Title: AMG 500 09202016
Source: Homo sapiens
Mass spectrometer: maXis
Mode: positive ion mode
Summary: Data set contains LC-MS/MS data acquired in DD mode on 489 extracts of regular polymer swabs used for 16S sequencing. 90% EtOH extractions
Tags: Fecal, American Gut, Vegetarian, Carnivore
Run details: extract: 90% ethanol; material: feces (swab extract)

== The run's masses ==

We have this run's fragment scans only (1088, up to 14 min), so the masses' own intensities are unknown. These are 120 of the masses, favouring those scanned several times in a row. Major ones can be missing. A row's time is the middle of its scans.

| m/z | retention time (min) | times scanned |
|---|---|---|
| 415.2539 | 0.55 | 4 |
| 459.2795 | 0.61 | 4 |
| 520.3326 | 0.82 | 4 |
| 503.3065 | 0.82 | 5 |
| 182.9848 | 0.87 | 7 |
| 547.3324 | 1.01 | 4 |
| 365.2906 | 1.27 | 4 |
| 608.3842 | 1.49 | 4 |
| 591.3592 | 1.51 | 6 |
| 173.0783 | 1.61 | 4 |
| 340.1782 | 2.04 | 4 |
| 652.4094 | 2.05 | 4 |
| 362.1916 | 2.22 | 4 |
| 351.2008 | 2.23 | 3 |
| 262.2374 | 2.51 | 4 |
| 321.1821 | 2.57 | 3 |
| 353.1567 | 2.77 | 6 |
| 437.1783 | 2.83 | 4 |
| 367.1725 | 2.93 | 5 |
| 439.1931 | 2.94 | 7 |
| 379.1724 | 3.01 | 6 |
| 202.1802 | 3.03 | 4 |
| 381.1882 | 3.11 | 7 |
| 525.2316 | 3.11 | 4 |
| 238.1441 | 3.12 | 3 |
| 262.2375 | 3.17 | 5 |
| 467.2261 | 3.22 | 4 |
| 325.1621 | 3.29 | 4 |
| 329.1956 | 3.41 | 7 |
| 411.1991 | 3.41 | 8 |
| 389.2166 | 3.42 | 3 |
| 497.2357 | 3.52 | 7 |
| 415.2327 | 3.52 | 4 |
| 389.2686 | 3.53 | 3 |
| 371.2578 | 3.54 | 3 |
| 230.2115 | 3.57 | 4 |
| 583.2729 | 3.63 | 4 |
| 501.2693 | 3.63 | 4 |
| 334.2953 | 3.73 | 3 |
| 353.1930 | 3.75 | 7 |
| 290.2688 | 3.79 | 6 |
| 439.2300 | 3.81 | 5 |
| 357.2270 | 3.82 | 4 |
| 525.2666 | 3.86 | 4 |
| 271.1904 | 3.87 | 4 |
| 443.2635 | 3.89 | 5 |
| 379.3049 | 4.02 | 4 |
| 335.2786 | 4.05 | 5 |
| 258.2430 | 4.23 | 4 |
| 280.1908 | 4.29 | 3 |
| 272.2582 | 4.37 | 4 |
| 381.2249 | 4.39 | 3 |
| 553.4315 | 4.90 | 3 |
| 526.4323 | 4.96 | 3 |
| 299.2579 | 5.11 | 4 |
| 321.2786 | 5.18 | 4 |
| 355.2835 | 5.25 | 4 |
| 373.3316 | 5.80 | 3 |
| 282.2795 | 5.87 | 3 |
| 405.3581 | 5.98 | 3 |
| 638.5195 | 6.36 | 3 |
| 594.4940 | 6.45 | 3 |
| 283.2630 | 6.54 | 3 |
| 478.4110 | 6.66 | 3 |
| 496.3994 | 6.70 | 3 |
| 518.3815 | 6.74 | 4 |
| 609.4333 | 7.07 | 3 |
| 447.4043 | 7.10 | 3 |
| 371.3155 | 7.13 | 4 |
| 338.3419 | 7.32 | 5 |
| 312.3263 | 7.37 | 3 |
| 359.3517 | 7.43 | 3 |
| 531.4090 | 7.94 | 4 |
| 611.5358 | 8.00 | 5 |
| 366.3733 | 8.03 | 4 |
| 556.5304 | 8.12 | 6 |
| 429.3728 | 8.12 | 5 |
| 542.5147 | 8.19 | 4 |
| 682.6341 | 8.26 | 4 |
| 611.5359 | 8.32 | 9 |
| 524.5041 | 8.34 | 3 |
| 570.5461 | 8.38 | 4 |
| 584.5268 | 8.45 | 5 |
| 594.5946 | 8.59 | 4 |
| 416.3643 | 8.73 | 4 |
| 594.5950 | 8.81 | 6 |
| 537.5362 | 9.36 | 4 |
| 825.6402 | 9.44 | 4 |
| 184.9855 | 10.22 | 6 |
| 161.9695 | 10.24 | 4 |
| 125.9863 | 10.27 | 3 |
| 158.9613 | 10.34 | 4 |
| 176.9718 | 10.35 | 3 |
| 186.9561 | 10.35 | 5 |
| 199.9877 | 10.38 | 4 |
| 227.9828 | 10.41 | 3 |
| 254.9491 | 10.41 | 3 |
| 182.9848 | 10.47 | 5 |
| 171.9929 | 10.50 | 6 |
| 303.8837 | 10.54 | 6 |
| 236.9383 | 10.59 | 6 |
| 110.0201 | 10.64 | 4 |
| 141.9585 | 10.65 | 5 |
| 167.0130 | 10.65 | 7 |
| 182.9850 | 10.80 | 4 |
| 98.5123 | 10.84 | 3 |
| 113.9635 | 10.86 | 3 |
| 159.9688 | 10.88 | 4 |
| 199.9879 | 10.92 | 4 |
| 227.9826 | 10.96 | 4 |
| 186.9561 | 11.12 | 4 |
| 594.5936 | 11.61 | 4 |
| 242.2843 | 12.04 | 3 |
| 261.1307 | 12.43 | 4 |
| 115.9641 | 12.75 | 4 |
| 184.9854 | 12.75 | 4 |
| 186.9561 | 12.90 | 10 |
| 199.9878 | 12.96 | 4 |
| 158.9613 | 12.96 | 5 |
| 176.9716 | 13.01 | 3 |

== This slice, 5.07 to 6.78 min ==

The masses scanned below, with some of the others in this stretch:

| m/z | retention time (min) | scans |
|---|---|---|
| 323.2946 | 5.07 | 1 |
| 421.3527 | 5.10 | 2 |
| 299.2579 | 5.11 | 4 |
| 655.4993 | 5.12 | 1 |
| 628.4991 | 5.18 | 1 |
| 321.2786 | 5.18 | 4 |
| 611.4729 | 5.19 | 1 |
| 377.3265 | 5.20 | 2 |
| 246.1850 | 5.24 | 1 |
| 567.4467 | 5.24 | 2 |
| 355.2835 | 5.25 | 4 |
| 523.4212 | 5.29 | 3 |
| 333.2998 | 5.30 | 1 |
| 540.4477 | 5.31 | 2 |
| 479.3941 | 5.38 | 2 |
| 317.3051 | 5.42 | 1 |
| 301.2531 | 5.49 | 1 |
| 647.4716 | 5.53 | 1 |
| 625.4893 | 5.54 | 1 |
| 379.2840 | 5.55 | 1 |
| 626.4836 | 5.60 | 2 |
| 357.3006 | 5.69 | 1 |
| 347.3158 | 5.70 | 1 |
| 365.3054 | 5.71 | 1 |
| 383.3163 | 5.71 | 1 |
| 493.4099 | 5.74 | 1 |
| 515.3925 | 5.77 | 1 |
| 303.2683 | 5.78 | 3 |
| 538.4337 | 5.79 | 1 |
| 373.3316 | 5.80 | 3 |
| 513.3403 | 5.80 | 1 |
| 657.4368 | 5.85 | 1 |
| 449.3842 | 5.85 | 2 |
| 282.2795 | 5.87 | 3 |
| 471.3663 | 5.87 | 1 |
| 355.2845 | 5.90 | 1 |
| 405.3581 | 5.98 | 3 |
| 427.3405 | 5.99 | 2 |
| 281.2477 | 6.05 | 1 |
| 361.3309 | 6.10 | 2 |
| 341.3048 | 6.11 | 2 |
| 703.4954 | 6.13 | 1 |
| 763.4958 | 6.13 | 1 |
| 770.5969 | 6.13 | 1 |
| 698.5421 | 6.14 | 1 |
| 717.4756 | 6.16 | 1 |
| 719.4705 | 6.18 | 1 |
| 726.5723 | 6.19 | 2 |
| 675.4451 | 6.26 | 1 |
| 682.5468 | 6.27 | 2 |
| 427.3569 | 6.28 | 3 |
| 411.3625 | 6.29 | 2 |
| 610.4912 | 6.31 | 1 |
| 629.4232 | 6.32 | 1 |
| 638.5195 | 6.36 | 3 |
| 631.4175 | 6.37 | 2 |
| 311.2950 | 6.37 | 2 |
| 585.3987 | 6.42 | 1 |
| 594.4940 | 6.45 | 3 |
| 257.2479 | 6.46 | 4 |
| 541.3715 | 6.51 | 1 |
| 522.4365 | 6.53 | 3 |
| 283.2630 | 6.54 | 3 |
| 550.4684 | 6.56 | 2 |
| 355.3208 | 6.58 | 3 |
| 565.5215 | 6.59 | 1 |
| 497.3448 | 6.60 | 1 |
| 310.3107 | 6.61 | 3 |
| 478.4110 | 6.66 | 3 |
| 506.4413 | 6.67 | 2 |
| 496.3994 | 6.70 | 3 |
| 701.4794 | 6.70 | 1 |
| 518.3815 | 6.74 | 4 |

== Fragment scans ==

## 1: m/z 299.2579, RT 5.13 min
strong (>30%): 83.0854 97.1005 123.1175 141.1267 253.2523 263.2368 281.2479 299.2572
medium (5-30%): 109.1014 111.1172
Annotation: The ion is C18H35O3+. Likely class: Fatty Acyls.
Annotated peaks: 299.2572 C18H35O3+ (precursor); 281.2479 C18H33O2+ (H2O lost); 263.2368 C18H31O+ (2 H2O lost); 253.2523 C17H33O+ (CH2O2 lost); 141.1267 C9H17O+; 123.1175 C9H15+; 111.1172 C8H15+; 109.1014 C8H13+; 97.1005 C7H13+; 83.0854 C6H11+

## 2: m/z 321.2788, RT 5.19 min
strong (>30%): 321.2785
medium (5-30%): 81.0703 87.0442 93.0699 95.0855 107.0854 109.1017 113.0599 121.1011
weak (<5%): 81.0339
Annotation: The ion is C21H37O2+.
Annotated peaks: 321.2785 C21H37O2+ (precursor); 121.1011 C9H13+; 113.0599 C6H9O2+; 109.1017 C8H13+; 107.0854 C8H11+; 95.0855 C7H11+; 93.0699 C7H9+; 87.0442 C4H7O2+; 81.0703 C6H9+; 81.0339 C5H5O+

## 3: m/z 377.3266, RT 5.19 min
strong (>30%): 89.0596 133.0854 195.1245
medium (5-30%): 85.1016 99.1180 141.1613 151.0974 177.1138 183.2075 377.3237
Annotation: Ion C21H45O5+, likely [M+H]+ of C21H44O5; structure open.
Ranked candidates for C21H44O5 [M+H]+: 2-[2-[2-(2-tridecoxyethoxy)ethoxy]ethoxy]ethanol, CCCCCCCCCCCCCOCCOCCOCCOCCO: 43%; 2-[2-[2-[2-(11-methyldodecoxy)ethoxy]ethoxy]ethoxy]ethanol, CC(C)CCCCCCCCCCOCCOCCOCCOCCO: 5%; something else: 52%
Annotated peaks: 377.3237 C21H45O5+ (precursor); 151.0974 C6H15O4+; 85.1016 C6H13+

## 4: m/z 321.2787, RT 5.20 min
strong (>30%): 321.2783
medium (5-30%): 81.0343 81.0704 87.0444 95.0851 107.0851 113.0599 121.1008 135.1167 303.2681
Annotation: The ion is C21H37O2+.
Annotated peaks: 321.2783 C21H37O2+ (precursor); 303.2681 C21H35O+ (H2O lost); 135.1167 C10H15+; 121.1008 C9H13+; 113.0599 C6H9O2+; 107.0851 C8H11+; 95.0851 C7H11+; 87.0444 C4H7O2+; 81.0704 C6H9+; 81.0343 C5H5O+

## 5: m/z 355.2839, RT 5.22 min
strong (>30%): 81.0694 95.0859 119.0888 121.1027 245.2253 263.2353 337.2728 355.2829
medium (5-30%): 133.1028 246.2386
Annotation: The ion is C21H39O4+.
Annotated peaks: 355.2829 C21H39O4+ (precursor); 337.2728 C21H37O3+ (H2O lost); 263.2353 C18H31O+ (C3H8O3 lost); 245.2253 C18H29+; 95.0859 C7H11+; 81.0694 C6H9+

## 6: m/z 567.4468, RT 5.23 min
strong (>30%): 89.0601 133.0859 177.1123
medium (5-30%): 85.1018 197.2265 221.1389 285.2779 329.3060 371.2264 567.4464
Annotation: Ion C30H63O9+, likely [M+H]+ of C30H62O9; structure open. Likely class: Organooxygen compounds.
Ranked candidates for C30H62O9 [M+H]+: CCCCCCCCCCCCCCOCCOCCOCCOCCOCCOCCOCCOCCO: 49%; something else: 51%
Annotated peaks: 567.4464 C30H63O9+ (precursor); 371.2264 C16H35O9+; 329.3060 C20H41O3+; 285.2779 C18H37O2+; 221.1389 C10H21O5+; 197.2265 C14H29+; 177.1123 C8H17O4+; 133.0859 C6H13O3+; 89.0601 C4H9O2+; 85.1018 C6H13+

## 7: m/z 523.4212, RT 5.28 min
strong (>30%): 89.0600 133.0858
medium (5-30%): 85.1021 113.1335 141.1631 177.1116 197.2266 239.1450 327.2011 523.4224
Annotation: Ion C28H59O8+, likely [M+H]+ of C28H58O8; structure open. Likely class: Organooxygen compounds.
Ranked candidates for C28H58O8 [M+H]+: CCCCCCCCCCCCCCOCCOCCOCCOCCOCCOCCOCCO: 45%; something else: 55%
Annotated peaks: 523.4224 C28H59O8+ (precursor); 327.2011 C14H31O8+; 197.2266 C14H29+; 141.1631 C10H21+; 113.1335 C8H17+; 85.1021 C6H13+

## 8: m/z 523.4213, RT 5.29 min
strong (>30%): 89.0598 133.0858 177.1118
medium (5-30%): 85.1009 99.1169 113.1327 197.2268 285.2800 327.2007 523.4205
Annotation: Ion C28H59O8+, likely [M+H]+ of C28H58O8; structure open. Likely class: Organooxygen compounds.
Ranked candidates for C28H58O8 [M+H]+: CCCCCCCCCCCCCCOCCOCCOCCOCCOCCOCCOCCO: 45%; something else: 55%
Annotated peaks: 523.4205 C28H59O8+ (precursor); 327.2007 C14H31O8+; 285.2800 C18H37O2+; 197.2268 C14H29+; 113.1327 C8H17+; 99.1169 C7H15+; 85.1009 C6H13+

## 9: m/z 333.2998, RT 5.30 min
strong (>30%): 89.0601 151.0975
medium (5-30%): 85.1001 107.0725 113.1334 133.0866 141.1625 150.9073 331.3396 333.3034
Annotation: Tentatively 2-[2-(2-tridecoxyethoxy)ethoxy]ethanol, CCCCCCCCCCCCCOCCOCCOCCO or a related isomer (C19H40O4, [M+H]+). Likely class: Organooxygen compounds. This scan alone may not settle the call.
Annotated peaks: 333.3034 C19H41O4+ (precursor); 151.0975 C6H15O4+; 113.1334 C8H17+; 85.1001 C6H13+

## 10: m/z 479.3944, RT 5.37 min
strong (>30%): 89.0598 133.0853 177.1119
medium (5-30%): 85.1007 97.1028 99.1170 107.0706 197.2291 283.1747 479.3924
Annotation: Ion C26H55O7+, likely [M+H]+ of C26H54O7; structure open.
Ranked candidates for C26H54O7 [M+H]+: 3,6,9,12,15,18-Hexaoxadotriacontan-1-ol, CCCCCCCCCCCCCCOCCOCCOCCOCCOCCOCCO: 47%; something else: 53%
Annotated peaks: 479.3924 C26H55O7+ (precursor); 283.1747 C12H27O7+; 107.0706 C4H11O3+; 99.1170 C7H15+; 85.1007 C6H13+

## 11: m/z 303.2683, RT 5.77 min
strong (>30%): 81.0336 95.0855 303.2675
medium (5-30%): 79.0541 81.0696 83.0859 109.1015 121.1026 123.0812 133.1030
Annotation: The ion is C21H35O+.
Ranked candidates for C21H34O [M+H]+: 2-[(8Z,11Z)-heptadeca-8,11-dienyl]furan, CCCCCC=CCC=CCCCCCCCc1ccco1: 11%; something else: 89%
Annotated peaks: 303.2675 C21H35O+ (precursor); 123.0812 C8H11O+; 109.1015 C8H13+; 95.0855 C7H11+; 83.0859 C6H11+; 81.0696 C6H9+; 81.0336 C5H5O+; 79.0541 C6H7+

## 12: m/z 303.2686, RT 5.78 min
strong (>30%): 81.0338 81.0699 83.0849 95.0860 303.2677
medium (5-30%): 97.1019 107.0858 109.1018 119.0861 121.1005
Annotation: The ion is C21H35O+.
Ranked candidates for C21H34O [M+H]+: 2-[(8Z,11Z)-heptadeca-8,11-dienyl]furan, CCCCCC=CCC=CCCCCCCCc1ccco1: 11%; something else: 89%
Annotated peaks: 303.2677 C21H35O+ (precursor); 121.1005 C9H13+; 119.0861 C9H11+; 109.1018 C8H13+; 107.0858 C8H11+; 97.1019 C7H13+; 95.0860 C7H11+; 83.0849 C6H11+; 81.0699 C6H9+; 81.0338 C5H5O+

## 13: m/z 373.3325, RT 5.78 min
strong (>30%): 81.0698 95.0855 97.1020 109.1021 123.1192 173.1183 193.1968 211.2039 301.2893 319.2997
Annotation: Ion C22H45O4+, likely [M+H]+ of C22H44O4; structure open. Likely class: Fatty Acyls.
Annotated peaks: 319.2997 C22H39O+ (3 H2O lost); 301.2893 C22H37+; 173.1183 C9H17O3+; 109.1021 C8H13+; 97.1020 C7H13+; 95.0855 C7H11+; 81.0698 C6H9+

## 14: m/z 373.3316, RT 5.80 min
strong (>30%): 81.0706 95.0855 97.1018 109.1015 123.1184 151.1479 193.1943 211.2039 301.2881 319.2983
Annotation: Ion C22H45O4+, likely [M+H]+ of C22H44O4; structure open.
Annotated peaks: 319.2983 C22H39O+ (3 H2O lost); 301.2881 C22H37+; 193.1943 C14H25+; 151.1479 C11H19+; 109.1015 C8H13+; 97.1018 C7H13+; 95.0855 C7H11+; 81.0706 C6H9+

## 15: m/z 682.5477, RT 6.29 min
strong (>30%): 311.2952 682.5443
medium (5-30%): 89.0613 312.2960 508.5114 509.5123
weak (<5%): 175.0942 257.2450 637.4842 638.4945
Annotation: Ion C36H76NO10+, likely [M+NH4]+ of C36H72O10; structure open. This scan alone may not settle the call.
Ranked candidates for C36H72O10 [M+NH4]+: CCCCCCCCCCCCCCCCCC(=O)OCCOCCOCCOCCOCCOCCOCCOCCOCC: 13%; something else: 87%
Annotated peaks: 682.5443 C36H76NO10+ (precursor); 637.4842 C34H69O10+ (C2H7N lost); 508.5114 C33H66NO2+; 311.2952 C20H39O2+

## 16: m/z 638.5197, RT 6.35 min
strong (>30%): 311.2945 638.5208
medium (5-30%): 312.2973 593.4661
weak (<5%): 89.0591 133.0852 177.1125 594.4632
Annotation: Tentative composition C34H72NO9+. This scan alone may not settle the call.
Annotated peaks: 638.5208 C34H72NO9+ (precursor); 593.4661 C32H65O9+ (C2H7N lost); 311.2945 C20H39O2+

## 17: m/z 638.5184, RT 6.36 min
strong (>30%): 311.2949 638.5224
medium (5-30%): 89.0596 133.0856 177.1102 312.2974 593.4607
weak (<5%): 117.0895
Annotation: Likely CCCCCCCCCCCCCCCCCC(=O)OCCOCCOCCOCCOCCOCCOCCOCC or a close isomer (C34H68O9, [M+NH4]+). Likely class: Fatty Acyls.
Annotated peaks: 638.5224 C34H72NO9+ (precursor); 593.4607 C32H65O9+ (C2H7N lost); 311.2949 C20H39O2+

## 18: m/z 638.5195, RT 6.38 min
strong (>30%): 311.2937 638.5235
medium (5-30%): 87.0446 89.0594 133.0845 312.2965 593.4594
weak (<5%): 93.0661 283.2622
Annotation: Likely CCCCCCCCCCCCCCCCCC(=O)OCCOCCOCCOCCOCCOCCOCCOCC or a close isomer (C34H68O9, [M+NH4]+). Likely class: Fatty Acyls.
Annotated peaks: 638.5235 C34H72NO9+ (precursor); 593.4594 C32H65O9+ (C2H7N lost); 311.2937 C20H39O2+; 283.2622 C18H35O2+; 87.0446 C4H7O2+

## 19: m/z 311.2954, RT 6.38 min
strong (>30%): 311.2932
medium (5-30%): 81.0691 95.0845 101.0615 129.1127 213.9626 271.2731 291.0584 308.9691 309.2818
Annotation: The ion is C20H39O2+. This scan alone may not settle the call.

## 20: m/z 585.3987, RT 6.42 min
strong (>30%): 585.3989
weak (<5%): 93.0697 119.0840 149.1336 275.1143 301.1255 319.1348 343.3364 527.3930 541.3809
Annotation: The ion is C30H58NaO9+. This scan alone may not settle the call.

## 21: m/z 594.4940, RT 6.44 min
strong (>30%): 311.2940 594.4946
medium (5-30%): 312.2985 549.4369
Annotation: Tentatively CCCCCCCCCCCCCCCCCC(=O)OCCOCCOCCOCCOCCOCCOCC or a related isomer (C32H64O8, [M+NH4]+).
Annotated peaks: 594.4946 C32H68NO8+ (precursor); 549.4369 C30H61O8+ (C2H7N lost); 311.2940 C20H39O2+

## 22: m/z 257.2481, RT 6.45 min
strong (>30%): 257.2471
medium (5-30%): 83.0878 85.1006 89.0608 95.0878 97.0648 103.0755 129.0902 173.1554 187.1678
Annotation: The ion is C16H33O2+. This scan alone may not settle the call.

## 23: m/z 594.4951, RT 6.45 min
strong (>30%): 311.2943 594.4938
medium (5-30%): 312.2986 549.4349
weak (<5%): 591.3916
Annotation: Tentatively CCCCCCCCCCCCCCCCCC(=O)OCCOCCOCCOCCOCCOCCOCC or a related isomer (C32H64O8, [M+NH4]+). Likely class: Fatty Acyls.
Annotated peaks: 594.4938 C32H68NO8+ (precursor); 549.4349 C30H61O8+ (C2H7N lost); 311.2943 C20H39O2+

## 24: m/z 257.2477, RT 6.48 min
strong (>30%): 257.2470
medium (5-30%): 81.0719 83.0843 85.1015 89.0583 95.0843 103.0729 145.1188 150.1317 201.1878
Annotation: Tentative composition C16H33O2+. This scan alone may not settle the call.

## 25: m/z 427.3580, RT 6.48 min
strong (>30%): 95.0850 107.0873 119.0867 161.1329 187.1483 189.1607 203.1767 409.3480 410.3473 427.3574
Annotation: The ion is C29H47O2+.

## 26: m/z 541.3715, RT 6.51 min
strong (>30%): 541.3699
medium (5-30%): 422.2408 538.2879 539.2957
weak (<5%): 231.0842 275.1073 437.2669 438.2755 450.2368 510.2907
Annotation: The ion is C28H54NaO8+. This scan alone may not settle the call.

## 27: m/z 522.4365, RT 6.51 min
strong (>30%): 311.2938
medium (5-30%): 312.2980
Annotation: The ion is C28H60NO7+. Much of the strong signal is not assigned to this ion.

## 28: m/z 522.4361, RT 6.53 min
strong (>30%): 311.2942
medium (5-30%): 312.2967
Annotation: The ion is C28H60NO7+. Much of the strong signal is not assigned to this ion.

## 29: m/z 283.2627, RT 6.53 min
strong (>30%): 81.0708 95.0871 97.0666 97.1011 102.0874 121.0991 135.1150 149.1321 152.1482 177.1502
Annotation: Fragments with one fitting formula: 97.1011 C7H13+, 81.0708 C6H9+.

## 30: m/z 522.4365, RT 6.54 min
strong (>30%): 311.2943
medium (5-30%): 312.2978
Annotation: The ion is C28H60NO7+. Much of the strong signal is not assigned to this ion.

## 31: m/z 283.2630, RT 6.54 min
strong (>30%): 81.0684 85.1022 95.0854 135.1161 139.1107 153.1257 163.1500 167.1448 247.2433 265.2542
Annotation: The ion is C18H35O2+. Possibly formed in the source. Much of the strong signal is not assigned to this ion.

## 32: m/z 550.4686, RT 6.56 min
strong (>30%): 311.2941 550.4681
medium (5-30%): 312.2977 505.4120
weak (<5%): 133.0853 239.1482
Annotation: The ion is C30H64NO7+. Much of the strong signal is not assigned to this ion.

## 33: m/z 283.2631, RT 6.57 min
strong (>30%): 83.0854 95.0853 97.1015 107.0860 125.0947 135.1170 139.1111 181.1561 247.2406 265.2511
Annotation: The ion is C18H35O2+. Likely class: Fatty Acyls. Possibly formed in the source.
Annotated peaks: 265.2511 C18H33O+ (H2O lost); 247.2406 C18H31+ (2 H2O lost); 139.1111 C9H15O+; 135.1170 C10H15+; 107.0860 C8H11+; 97.1015 C7H13+; 95.0853 C7H11+; 83.0854 C6H11+

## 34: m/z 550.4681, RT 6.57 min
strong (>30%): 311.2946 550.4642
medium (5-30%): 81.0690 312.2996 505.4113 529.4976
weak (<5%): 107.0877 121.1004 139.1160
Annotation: The ion is C30H64NO7+. Much of the strong signal is not assigned to this ion.

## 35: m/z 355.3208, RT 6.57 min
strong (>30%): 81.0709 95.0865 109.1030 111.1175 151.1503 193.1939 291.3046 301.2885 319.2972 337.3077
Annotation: Mass differences fit 3 H2O to 301.2885, CH2O2 + H2O to 291.3046. Fragments with one fitting formula: 111.1175 C8H15+, 95.0865 C7H11+, 81.0709 C6H9+.

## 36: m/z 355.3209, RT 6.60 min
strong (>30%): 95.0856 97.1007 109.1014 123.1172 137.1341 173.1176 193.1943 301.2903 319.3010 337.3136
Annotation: Precursor ion composition C22H43O3+; no structure assigned.
Annotated peaks: 319.3010 C22H39O+ (2 H2O lost); 301.2903 C22H37+ (3 H2O lost); 193.1943 C14H25+; 173.1176 C9H17O3+; 123.1172 C9H15+; 109.1014 C8H13+; 97.1007 C7H13+; 95.0856 C7H11+

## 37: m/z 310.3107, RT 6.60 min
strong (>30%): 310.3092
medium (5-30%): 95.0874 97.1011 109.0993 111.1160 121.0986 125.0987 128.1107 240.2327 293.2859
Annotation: Tentative composition C20H40NO+.

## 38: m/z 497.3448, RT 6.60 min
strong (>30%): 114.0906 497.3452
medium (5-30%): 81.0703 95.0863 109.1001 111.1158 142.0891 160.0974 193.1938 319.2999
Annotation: Fragments with one fitting formula: 160.0974 C7H14NO3+, 111.1158 C8H15+, 95.0863 C7H11+, 81.0703 C6H9+.

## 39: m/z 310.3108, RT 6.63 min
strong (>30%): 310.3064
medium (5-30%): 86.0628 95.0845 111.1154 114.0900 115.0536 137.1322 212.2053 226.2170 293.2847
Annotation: Mass differences fit NH3 to 293.2847. Ranked ion formulas (unconfirmed): C20H40NO+, score 0.64. The first would be C20H39NO as [M+H]+. If C20H40NO+: assigned product ions: 293.2847 C20H37O+, 226.2170 C14H28NO+, 137.1322 C10H17+, 95.0845 C7H11+.

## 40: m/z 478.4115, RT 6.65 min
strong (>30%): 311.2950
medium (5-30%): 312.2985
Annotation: The ion is C26H56NO6+. Much of the strong signal is not assigned to this ion.

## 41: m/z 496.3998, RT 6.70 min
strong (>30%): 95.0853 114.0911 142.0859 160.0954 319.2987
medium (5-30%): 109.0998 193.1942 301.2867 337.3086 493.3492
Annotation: Orlistat, CCCCCCCCCCCC(CC1OC(=O)C1CCCCCC)OC(=O)C(CC(C)C)NC=O or a close isomer (C29H53NO5, [M+H]+). Likely class: Carboxylic acids and derivatives.
Ranked candidates for C29H53NO5 [M+H]+: Orlistat, CCCCCCCCCCCC(CC1OC(=O)C1CCCCCC)OC(=O)C(CC(C)C)NC=O: 12%; CCCCCCCCCCCC1CC(OC(=O)C(CC(C)C)NC=O)C(CCCCCC)C(=O)O1: 8%; CCCCCCCCCC(CC1OC(=O)C1CCCCCCCC)OC(=O)C(CC(C)C)NC=O: 8%; CCCCCCC1C(=O)OC1CC(CCCCCCCCC(C)C)OC(=O)C(CC(C)C)NC=O: 7%; CCCCCCCCCCCC(CC1OC(=O)C1CCCCCC)OC(=O)C(NC=O)C(C)CC: 4%; something else: 61%
Annotated peaks: 337.3086 C22H41O2+; 319.2987 C22H39O+; 193.1942 C14H25+; 142.0859 C7H12NO2+; 114.0911 C6H12NO+; 95.0853 C7H11+

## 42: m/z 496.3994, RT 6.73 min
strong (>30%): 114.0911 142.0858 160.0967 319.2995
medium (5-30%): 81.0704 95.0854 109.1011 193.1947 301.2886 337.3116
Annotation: [M+H]+ of Orlistat (C29H53NO5); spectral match. CCCCCCCCCCCC(CC1OC(=O)C1CCCCCC)OC(=O)C(CC(C)C)NC=O Branching and double-bond position are not determined by this spectrum.
Annotated peaks: 337.3116 C22H41O2+; 319.2995 C22H39O+; 301.2886 C22H37+; 193.1947 C14H25+; 160.0967 C7H14NO3+; 142.0858 C7H12NO2+; 114.0911 C6H12NO+; 109.1011 C8H13+; 95.0854 C7H11+; 81.0704 C6H9+

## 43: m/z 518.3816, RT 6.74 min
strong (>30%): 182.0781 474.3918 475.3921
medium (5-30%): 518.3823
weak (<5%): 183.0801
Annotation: Appears at about the same time as scan 41, and together they fit one molecule, C29H53NO5, as [M+H]+ there and [M+Na]+ here. C29H53NO5, seen as [M+Na]+. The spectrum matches Orlistat, CCCCCCCCCCCC(CC1OC(=O)C1CCCCCC)OC(=O)C(CC(C)C)NC=O (MSI level 2). Branching and double-bond position are not determined by this spectrum.
Annotated peaks: 518.3823 C29H53NNaO5+ (precursor); 474.3918 C28H53NNaO3+ (CO2 lost); 182.0781 C7H13NNaO3+

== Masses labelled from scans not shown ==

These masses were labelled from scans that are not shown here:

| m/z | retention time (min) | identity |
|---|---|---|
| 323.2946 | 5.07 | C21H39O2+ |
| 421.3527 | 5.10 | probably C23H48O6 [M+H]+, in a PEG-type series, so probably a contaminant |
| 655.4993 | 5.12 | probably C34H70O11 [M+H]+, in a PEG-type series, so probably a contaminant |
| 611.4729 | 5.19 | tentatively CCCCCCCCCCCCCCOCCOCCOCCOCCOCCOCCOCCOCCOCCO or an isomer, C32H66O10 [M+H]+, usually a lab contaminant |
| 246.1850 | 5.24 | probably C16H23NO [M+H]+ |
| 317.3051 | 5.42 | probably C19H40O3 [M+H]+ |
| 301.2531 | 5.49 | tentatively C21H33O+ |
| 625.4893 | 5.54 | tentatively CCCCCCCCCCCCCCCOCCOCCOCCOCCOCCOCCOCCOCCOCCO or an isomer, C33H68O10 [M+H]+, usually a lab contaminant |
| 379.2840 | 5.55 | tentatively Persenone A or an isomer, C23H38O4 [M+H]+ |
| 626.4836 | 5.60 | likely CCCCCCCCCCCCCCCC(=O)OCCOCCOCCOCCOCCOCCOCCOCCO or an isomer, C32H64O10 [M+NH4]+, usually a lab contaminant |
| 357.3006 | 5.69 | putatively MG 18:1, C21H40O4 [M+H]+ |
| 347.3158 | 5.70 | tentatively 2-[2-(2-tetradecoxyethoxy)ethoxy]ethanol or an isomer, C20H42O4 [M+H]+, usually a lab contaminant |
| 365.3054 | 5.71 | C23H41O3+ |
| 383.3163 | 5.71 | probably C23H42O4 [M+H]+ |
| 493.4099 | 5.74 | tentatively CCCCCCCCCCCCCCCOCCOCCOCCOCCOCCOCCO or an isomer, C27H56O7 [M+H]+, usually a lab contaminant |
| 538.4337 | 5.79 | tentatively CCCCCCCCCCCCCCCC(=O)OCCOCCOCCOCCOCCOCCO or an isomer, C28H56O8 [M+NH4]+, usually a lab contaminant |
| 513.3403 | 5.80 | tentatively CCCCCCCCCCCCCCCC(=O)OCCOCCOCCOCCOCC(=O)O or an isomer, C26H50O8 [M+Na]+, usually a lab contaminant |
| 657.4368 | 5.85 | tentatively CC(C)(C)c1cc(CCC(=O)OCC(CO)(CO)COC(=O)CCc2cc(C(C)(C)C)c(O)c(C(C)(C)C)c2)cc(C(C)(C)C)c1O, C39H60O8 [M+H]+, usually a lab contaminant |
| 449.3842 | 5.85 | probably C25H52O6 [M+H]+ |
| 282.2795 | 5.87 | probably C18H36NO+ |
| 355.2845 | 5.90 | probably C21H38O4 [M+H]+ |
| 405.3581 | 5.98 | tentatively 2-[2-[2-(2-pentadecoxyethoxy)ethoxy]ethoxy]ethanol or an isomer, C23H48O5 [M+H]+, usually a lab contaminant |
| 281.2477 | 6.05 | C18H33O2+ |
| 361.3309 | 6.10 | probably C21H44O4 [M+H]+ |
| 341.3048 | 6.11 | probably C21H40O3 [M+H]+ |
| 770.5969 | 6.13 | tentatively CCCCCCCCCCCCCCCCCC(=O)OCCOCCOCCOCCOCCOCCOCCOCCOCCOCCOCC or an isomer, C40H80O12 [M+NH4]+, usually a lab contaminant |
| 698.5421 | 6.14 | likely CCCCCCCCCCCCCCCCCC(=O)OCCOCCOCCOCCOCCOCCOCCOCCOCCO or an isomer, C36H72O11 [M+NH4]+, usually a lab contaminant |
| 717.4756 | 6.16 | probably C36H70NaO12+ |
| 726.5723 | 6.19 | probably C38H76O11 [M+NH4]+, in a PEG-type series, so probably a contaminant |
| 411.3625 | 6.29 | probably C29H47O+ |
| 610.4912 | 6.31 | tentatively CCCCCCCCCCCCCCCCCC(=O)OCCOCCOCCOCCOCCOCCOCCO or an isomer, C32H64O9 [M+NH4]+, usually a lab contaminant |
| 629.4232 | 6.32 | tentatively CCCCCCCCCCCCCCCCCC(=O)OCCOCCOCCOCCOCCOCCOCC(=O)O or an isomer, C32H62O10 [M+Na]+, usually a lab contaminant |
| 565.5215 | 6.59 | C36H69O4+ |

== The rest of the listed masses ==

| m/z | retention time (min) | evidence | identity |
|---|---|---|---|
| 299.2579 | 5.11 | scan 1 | C18H35O3+ |
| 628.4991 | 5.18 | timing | probably [M+NH4]+ of the molecule that gives 611.4729 (tentatively CCCCCCCCCCCCCCOCCOCCOCCOCCOCCOCCOCCOCCOCCO or an isomer), usually a lab contaminant |
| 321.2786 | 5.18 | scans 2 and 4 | C21H37O2+ |
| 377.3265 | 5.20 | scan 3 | probably C21H44O5 [M+H]+, in a PEG-type series, so probably a contaminant |
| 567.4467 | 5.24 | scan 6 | probably C30H62O9 [M+H]+, in a PEG-type series, so probably a contaminant |
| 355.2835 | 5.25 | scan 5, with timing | C21H39O4+, though it may just be [M+Na]+ of the molecule that gives 333.2998 (tentatively 2-[2-(2-tridecoxyethoxy)ethoxy]ethanol or an isomer), usually a lab contaminant |
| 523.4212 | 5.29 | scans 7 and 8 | probably C28H58O8 [M+H]+, in a PEG-type series, so probably a contaminant |
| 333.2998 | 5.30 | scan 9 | tentatively 2-[2-(2-tridecoxyethoxy)ethoxy]ethanol or an isomer, C19H40O4 [M+H]+, usually a lab contaminant |
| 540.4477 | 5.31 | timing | probably [M+NH4]+ of the molecule that gives 523.4212 (C28H58O8), in a PEG-type series, so probably a contaminant |
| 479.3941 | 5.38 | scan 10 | probably C26H54O7 [M+H]+, in a PEG-type series, so probably a contaminant |
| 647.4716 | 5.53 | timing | probably [M+Na]+ of the molecule that gives 625.4893 (tentatively CCCCCCCCCCCCCCCOCCOCCOCCOCCOCCOCCOCCOCCOCCO or an isomer), usually a lab contaminant |
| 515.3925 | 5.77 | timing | probably [M+Na]+ of the molecule that gives 493.4099 (tentatively CCCCCCCCCCCCCCCOCCOCCOCCOCCOCCOCCO or an isomer), usually a lab contaminant |
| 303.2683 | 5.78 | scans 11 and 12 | C21H35O+ |
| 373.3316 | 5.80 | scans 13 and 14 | probably C22H44O4 [M+H]+ |
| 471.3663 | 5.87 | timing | probably [M+Na]+ of the molecule that gives 449.3842 (C25H52O6) |
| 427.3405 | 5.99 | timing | probably [M+Na]+ of the molecule that gives 405.3581 (C23H48O5), usually a lab contaminant |
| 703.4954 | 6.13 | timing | probably [M+Na]+ of the molecule that gives 698.5421 (C36H72O11), usually a lab contaminant |
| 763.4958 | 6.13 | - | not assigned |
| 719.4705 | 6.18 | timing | probably [M+K]+ of the molecule that gives 698.5421 (C36H72O11), usually a lab contaminant |
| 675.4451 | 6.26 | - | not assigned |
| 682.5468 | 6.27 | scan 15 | probably C36H72O10 [M+NH4]+, in a PEG-type series, so probably a contaminant |
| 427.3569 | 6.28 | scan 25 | probably C29H47O2+ |
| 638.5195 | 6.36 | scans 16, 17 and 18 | likely CCCCCCCCCCCCCCCCCC(=O)OCCOCCOCCOCCOCCOCCOCCOCC or an isomer, C34H68O9 [M+NH4]+, usually a lab contaminant |
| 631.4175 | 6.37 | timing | probably [M+K]+ of the molecule that gives 610.4912 (tentatively CCCCCCCCCCCCCCCCCC(=O)OCCOCCOCCOCCOCCOCCOCCO or an isomer), usually a lab contaminant |
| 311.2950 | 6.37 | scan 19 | probably C20H39O2+ |
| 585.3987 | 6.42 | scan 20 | probably C30H58NaO9+ |
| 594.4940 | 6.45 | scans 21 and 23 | tentatively CCCCCCCCCCCCCCCCCC(=O)OCCOCCOCCOCCOCCOCCOCC or an isomer, C32H64O8 [M+NH4]+, usually a lab contaminant |
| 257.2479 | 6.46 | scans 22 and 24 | probably C16H33O2+ |
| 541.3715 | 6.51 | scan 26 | probably C28H54NaO8+ |
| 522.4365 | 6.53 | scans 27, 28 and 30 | probably C28H60NO7+ (the spectrum may be mixed) |
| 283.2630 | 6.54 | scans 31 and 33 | probably C18H35O2+ (the spectrum may be mixed) |
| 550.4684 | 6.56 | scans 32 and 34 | probably C30H64NO7+ (the spectrum may be mixed), in a PEG-type series, so probably a contaminant |
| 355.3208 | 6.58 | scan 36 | C22H43O3+ |
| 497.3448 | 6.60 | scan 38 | not assigned |
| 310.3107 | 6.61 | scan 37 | tentatively C20H40NO+ |
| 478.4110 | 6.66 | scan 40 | probably C26H56NO6+ (the spectrum may be mixed) |
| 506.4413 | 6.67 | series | likely an ethoxylated polymer, one of a series with steps of C2H4O |
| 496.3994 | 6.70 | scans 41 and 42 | Orlistat or an isomer, C29H53NO5 [M+H]+ |
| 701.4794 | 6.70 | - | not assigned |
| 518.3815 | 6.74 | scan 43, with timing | probably [M+Na]+ of the molecule that gives 496.3994 (Orlistat or an isomer) |

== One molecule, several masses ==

- At 5.19 min, 2 masses probably come from one molecule, tentatively CCCCCCCCCCCCCCOCCOCCOCCOCCOCCOCCOCCOCCOCCO or an isomer (C32H66O10), usually a lab contaminant: 611.4729 [M+H]+ and 628.4991 [M+NH4]+.
- At 5.29 min, 2 masses probably come from one molecule, C28H58O8, in a PEG-type series, so probably a contaminant: 523.4212 [M+H]+ and 540.4477 [M+NH4]+.
- At 5.54 min, 2 masses probably come from one molecule, tentatively CCCCCCCCCCCCCCCOCCOCCOCCOCCOCCOCCOCCOCCOCCO or an isomer (C33H68O10), usually a lab contaminant: 625.4893 [M+H]+ and 647.4716 [M+Na]+.
- At 5.74 min, 2 masses probably come from one molecule, tentatively CCCCCCCCCCCCCCCOCCOCCOCCOCCOCCOCCO or an isomer (C27H56O7), usually a lab contaminant: 493.4099 [M+H]+ and 515.3925 [M+Na]+.
- At 5.85 min, 2 masses probably come from one molecule, C25H52O6: 449.3842 [M+H]+ and 471.3663 [M+Na]+.
- At 5.98 min, 2 masses probably come from one molecule, tentatively 2-[2-[2-(2-pentadecoxyethoxy)ethoxy]ethoxy]ethanol or an isomer (C23H48O5), usually a lab contaminant: 405.3581 [M+H]+ and 427.3405 [M+Na]+.
- At 6.14 min, 3 masses probably come from one molecule, likely CCCCCCCCCCCCCCCCCC(=O)OCCOCCOCCOCCOCCOCCOCCOCCOCCO or an isomer (C36H72O11), usually a lab contaminant: 698.5421 [M+NH4]+, 703.4954 [M+Na]+ and 719.4705 [M+K]+.
- At 6.31 min, 2 masses probably come from one molecule, tentatively CCCCCCCCCCCCCCCCCC(=O)OCCOCCOCCOCCOCCOCCOCCO or an isomer (C32H64O9), usually a lab contaminant: 610.4912 [M+NH4]+ and 631.4175 [M+K]+.
- At 6.70 min, 2 masses probably come from one molecule, Orlistat or an isomer (C29H53NO5): 496.3994 [M+H]+ and 518.3815 [M+Na]+.